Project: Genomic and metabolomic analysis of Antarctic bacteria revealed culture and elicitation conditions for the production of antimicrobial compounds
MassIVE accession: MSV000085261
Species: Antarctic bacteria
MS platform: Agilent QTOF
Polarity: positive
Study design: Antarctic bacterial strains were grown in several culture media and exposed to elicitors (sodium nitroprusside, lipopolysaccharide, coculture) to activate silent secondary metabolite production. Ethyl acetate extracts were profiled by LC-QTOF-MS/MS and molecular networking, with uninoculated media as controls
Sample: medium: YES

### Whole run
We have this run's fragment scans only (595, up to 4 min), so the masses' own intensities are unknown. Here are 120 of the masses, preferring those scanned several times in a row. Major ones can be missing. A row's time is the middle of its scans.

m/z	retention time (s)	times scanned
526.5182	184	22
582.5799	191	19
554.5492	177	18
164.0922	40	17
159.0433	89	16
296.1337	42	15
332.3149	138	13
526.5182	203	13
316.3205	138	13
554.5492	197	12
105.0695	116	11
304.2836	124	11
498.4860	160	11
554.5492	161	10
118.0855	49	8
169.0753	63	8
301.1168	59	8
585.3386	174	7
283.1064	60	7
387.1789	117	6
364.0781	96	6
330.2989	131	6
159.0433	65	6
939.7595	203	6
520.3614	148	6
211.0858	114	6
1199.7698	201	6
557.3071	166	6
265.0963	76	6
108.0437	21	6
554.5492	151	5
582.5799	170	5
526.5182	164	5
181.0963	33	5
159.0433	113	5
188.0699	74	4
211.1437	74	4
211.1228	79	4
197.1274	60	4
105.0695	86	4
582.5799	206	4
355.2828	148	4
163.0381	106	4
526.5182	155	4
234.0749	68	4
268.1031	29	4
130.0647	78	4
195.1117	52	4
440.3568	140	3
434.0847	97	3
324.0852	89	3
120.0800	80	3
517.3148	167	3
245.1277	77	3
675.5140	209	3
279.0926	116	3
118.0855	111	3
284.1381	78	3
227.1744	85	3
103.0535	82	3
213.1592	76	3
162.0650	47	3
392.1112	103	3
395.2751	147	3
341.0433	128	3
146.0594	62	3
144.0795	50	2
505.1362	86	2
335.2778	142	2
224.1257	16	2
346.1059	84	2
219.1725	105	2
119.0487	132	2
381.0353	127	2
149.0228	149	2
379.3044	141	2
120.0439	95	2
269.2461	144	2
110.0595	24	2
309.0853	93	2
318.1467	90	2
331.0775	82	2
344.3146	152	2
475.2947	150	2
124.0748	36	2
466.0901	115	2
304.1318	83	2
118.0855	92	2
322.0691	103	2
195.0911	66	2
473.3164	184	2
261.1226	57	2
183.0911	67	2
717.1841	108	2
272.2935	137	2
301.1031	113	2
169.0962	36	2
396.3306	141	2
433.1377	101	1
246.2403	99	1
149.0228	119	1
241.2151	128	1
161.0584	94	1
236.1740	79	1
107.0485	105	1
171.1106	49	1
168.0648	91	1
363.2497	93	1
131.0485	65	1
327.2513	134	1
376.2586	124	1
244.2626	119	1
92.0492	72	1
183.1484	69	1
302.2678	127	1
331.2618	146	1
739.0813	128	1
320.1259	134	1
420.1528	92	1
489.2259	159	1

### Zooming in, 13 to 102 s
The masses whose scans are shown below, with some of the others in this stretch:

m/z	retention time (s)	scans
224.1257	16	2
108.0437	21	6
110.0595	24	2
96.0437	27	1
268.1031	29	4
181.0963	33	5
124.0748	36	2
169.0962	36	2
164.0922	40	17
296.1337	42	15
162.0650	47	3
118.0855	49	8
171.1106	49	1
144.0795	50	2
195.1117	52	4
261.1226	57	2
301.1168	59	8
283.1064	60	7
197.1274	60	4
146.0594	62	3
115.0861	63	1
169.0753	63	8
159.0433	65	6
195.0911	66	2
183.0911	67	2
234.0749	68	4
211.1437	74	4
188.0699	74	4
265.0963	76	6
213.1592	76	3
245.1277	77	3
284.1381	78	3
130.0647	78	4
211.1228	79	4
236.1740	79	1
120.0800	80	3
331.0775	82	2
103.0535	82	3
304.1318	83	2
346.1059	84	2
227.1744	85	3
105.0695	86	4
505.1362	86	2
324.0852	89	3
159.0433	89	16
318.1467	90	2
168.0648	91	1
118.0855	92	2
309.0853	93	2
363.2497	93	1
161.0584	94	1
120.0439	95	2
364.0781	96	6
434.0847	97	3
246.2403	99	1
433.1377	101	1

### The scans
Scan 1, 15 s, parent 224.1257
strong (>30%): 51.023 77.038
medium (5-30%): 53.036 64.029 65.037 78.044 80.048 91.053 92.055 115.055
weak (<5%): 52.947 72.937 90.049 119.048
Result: Composition C12H18NO3+; not identified further. This scan alone may not settle the call. Confidence 0.93.
Annotated peaks: 51.023 C4H3+ (loss of C8H15NO3); 77.038 C6H5+ (loss of C6H13NO3); 80.048 C5H6N+ (loss of C7H12O3); 91.053 C7H7+ (loss of C5H11NO3); 115.055 C9H7+

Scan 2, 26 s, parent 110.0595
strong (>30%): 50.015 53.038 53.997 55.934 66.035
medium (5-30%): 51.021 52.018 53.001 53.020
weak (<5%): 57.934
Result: C6H8NO+; most likely C6H7NO as [M+H]+. No structure assigned. Confidence 0.77.
Annotated peaks: 53.001 C3HO+ (loss of C3H7N); 53.038 C4H5+ (loss of C2H3NO); 53.997 C2NO+ (loss of C4H8); 66.035 C4H4N+ (loss of C2H4O)

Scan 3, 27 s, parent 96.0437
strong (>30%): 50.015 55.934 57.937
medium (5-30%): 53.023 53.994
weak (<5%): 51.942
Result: Composition C5H6NO+; not identified further. This scan alone may not settle the call. Much of the strong signal is not assigned to this ion.

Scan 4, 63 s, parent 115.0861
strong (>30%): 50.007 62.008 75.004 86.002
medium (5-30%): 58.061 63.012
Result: C5H11N2O+; most likely C5H10N2O as [M+H]+. No structure assigned. Much of the strong signal is not assigned to this ion.

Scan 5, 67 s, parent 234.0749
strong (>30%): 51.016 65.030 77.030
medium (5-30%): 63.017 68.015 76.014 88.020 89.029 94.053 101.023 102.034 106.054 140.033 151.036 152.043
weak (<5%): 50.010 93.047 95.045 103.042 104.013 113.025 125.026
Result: Composition C12H12NO4+; not identified further. This scan alone may not settle the call. Much of the strong signal is not assigned to this ion.

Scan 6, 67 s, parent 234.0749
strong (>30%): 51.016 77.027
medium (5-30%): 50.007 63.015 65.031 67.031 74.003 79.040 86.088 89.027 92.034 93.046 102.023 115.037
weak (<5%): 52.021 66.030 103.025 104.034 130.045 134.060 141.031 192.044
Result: Composition C12H12NO4+; not identified further. This scan alone may not settle the call. Much of the strong signal is not assigned to this ion.

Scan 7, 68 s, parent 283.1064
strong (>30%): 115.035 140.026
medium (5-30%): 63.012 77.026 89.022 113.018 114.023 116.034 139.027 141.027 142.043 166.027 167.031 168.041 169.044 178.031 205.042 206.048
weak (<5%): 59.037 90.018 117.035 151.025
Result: C16H15N2O3+; most likely C16H14N2O3 as [M+H]+. No structure assigned. Confidence 0.90. Class: Harmala alkaloids. This scan alone may not settle the call.
Annotated peaks: 89.022 C3H5O3+ (loss of C13H10N2); 116.034 C4H6NO3+ (loss of C12H9N)

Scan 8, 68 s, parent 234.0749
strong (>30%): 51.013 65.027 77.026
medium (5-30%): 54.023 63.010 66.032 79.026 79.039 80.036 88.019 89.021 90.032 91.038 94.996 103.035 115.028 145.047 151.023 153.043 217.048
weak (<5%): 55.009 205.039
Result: Composition C12H12NO4+; not identified further. This scan alone may not settle the call.

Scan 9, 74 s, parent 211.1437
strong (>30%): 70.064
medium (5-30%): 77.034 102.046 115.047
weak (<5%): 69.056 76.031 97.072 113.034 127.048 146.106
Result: Tentatively Cyclo(proline-leucine), CC(C)CC1NC(=O)C2CCCN2C1=O or a related isomer (C11H18N2O2, [M+H]+). Confidence 0.57. Class: Carboxylic acids and derivatives.
Annotated peaks: 70.064 C4H8N+ (loss of C7H11NO2); 127.048 C5H7N2O2+ (loss of C6H12)

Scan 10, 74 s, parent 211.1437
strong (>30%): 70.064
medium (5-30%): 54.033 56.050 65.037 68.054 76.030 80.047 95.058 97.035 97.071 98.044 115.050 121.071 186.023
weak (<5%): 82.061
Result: C11H19N2O2+; most likely C11H18N2O2 as [M+H]+. No structure assigned. Confidence 0.85. Class: Carboxylic acids and derivatives.
Annotated peaks: 54.033 C3H4N+ (loss of C8H15NO2); 56.050 C3H6N+ (loss of C8H13NO2); 70.064 C4H8N+ (loss of C7H11NO2); 95.058 C5H7N2+ (loss of C6H12O2); 115.050 C4H7N2O2+ (loss of C7H12)

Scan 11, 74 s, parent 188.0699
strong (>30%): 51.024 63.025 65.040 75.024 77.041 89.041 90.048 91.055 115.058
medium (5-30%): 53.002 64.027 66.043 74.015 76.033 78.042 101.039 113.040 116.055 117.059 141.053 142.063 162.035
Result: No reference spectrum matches. No confident formula. Fragments with one fitting formula: 101.039 C8H5+, 91.055 C7H7+, 51.024 C4H3+. Commonly read as 91.055 (benzyl or tropylium), though other structures fit.

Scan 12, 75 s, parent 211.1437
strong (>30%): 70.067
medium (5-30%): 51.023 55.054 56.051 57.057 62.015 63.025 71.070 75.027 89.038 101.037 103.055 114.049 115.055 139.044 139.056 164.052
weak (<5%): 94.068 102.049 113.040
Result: Composition C11H19N2O2+; not identified further. This scan alone may not settle the call. Much of the strong signal is not assigned to this ion.

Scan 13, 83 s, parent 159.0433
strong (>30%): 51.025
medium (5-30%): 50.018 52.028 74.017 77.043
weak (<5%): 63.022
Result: Best ion formula, uncertain: C10H7O2+. This scan alone may not settle the call. Much of the strong signal is not assigned to this ion.

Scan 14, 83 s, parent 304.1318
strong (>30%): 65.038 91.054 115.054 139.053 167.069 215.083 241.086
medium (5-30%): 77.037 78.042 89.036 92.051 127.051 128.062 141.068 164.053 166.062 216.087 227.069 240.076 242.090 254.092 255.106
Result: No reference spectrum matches. No confident formula. Fragments with one fitting formula: 115.054 C9H7+, 91.054 C7H7+. Commonly read as 91.054 (benzyl or tropylium), though other structures fit.

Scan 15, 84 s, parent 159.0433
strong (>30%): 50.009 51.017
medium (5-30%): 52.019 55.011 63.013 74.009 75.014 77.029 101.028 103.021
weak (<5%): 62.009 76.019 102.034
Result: Composition C10H7O2+; not identified further. This scan alone may not settle the call. Much of the strong signal is not assigned to this ion.

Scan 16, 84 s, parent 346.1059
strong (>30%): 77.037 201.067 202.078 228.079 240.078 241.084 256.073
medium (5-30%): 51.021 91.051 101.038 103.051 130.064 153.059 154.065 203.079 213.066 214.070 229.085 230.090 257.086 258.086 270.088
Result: Likely metal adduct ion. Confidence 0.54.

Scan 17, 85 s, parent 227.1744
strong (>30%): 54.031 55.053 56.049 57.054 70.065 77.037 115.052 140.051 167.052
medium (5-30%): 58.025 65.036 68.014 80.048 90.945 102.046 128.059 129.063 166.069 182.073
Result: C12H23N2O2+; most likely C12H22N2O2 as [M+H]+. No structure assigned. This scan alone may not settle the call. Confidence 0.71.
Annotated peaks: 55.053 C4H7+ (loss of C8H16N2O2); 56.049 C3H6N+ (loss of C9H17NO2); 68.014 C3H2NO+ (loss of C9H21NO); 70.065 C4H8N+ (loss of C8H15NO2); 77.037 C6H5+; 80.048 C5H6N+ (loss of C7H17NO2); 115.052 C9H7+
Ranked candidates for C12H22N2O2 [M+H]+: 1-N,2-N-bis(prop-2-enoxy)cyclohexane-1,2-diamine, C=CCONC1CCCCC1NOCC=C, p=0.27; 1-(2-aminoethylamino)-2-cyclooct-2-yn-1-yloxyethanol, NCCNC(O)COC1C#CCCCCC1, p=0.03; something else, p=0.70

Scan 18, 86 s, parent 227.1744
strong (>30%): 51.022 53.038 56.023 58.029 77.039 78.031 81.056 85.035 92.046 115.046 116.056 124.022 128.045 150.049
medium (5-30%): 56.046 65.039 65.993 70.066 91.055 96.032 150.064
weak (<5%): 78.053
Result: Best ion formula, uncertain: C12H23N2O2+. This scan alone may not settle the call. Much of the strong signal is not assigned to this ion.

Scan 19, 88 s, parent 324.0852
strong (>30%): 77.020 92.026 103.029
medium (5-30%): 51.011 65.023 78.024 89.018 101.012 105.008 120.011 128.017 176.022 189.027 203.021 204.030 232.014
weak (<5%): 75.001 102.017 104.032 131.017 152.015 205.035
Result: Best ion formula, uncertain: C18H14NO5+. This ion alone may not settle the call. Much of the strong signal is not assigned to this ion.

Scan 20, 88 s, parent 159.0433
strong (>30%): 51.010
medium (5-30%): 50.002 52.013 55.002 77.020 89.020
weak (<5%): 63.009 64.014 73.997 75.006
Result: Composition C10H7O2+; not identified further. This scan alone may not settle the call. Much of the strong signal is not assigned to this ion.

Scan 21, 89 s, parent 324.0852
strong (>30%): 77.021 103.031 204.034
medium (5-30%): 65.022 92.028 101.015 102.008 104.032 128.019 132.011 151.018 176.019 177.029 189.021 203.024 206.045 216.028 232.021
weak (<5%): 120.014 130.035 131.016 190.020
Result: Best ion formula, uncertain: C18H14NO5+. This ion alone may not settle the call. Much of the strong signal is not assigned to this ion.

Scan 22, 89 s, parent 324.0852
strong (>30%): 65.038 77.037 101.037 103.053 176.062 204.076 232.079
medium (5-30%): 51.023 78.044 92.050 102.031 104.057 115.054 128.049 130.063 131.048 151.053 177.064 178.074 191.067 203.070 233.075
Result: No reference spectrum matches. No confident formula. Fragments with one fitting formula: 128.049 C9H6N+, 51.023 C4H3+.

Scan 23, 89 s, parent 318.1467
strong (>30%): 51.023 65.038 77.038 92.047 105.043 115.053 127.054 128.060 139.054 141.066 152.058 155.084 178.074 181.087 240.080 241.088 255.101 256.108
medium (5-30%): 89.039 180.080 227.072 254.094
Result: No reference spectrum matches. No confident formula. Fragments with one fitting formula: 89.039 C7H5+, 51.023 C4H3+.

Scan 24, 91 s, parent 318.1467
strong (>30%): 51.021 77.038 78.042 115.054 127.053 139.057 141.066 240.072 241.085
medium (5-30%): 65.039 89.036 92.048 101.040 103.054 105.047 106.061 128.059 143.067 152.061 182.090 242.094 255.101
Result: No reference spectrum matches. Candidate ion formulas, none certain: C13H24N3O4S+ 0.11. Fragments with one fitting formula: 103.054 C8H7+, 65.039 C5H5+.

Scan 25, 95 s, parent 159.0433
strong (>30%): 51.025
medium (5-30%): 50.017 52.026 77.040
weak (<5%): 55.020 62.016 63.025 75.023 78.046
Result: Best ion formula, uncertain: C10H7O2+. This scan alone may not settle the call. Much of the strong signal is not assigned to this ion.

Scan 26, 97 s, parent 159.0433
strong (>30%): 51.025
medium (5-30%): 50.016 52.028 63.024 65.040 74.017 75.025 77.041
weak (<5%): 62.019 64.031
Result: Best ion formula, uncertain: C10H7O2+. This ion alone may not settle the call. Much of the strong signal is not assigned to this ion.

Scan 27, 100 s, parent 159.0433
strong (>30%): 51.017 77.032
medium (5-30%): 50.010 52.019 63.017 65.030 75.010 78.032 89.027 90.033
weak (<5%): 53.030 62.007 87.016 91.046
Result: Composition C10H7O2+; not identified further. This scan alone may not settle the call. Much of the strong signal is not assigned to this ion.

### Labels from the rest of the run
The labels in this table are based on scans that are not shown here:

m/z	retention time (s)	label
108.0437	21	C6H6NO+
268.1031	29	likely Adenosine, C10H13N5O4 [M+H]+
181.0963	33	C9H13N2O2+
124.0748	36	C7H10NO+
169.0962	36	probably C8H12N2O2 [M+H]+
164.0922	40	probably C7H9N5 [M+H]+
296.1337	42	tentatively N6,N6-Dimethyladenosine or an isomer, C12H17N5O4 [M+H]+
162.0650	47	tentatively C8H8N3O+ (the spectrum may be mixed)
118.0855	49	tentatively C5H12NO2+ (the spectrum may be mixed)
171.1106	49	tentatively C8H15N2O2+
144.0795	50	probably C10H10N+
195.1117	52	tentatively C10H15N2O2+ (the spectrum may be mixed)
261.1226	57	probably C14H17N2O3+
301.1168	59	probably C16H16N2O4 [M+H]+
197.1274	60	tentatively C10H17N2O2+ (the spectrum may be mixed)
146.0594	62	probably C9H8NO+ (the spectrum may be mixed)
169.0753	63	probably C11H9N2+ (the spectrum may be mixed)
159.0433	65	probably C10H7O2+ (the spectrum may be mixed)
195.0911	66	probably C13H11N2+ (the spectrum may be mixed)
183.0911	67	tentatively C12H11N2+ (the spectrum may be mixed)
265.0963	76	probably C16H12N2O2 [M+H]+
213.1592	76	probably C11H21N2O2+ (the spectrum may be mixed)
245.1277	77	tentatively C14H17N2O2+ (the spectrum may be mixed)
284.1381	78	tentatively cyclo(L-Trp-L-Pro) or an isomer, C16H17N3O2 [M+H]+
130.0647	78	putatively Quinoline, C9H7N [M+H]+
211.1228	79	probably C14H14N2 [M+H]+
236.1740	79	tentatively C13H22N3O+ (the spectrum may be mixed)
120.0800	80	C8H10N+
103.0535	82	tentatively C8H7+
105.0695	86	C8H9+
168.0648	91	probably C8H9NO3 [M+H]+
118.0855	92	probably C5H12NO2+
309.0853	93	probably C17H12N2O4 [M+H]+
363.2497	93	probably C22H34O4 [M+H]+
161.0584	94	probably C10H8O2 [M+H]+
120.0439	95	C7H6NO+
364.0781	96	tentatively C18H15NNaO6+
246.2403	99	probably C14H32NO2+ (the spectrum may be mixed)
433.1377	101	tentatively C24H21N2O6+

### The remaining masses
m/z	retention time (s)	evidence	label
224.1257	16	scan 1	probably C12H18NO3+
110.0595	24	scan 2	probably C6H7NO [M+H]+
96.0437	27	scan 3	probably C5H6NO+ (the spectrum may be mixed)
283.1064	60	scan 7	probably C16H14N2O3 [M+H]+
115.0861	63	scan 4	probably C5H10N2O [M+H]+ (the spectrum may be mixed)
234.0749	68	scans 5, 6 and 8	probably C12H12NO4+ (the spectrum may be mixed)
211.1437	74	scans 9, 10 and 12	tentatively Cyclo(proline-leucine) or an isomer, C11H18N2O2 [M+H]+
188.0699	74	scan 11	unlabelled
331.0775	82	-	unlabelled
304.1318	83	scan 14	unlabelled
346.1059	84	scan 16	probably a metal adduct ion
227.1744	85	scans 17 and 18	probably C12H22N2O2 [M+H]+
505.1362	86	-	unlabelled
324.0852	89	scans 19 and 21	tentatively C18H14NO5+ (the spectrum may be mixed)
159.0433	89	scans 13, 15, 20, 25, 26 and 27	tentatively C10H7O2+ (the spectrum may be mixed)
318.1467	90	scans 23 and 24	unlabelled
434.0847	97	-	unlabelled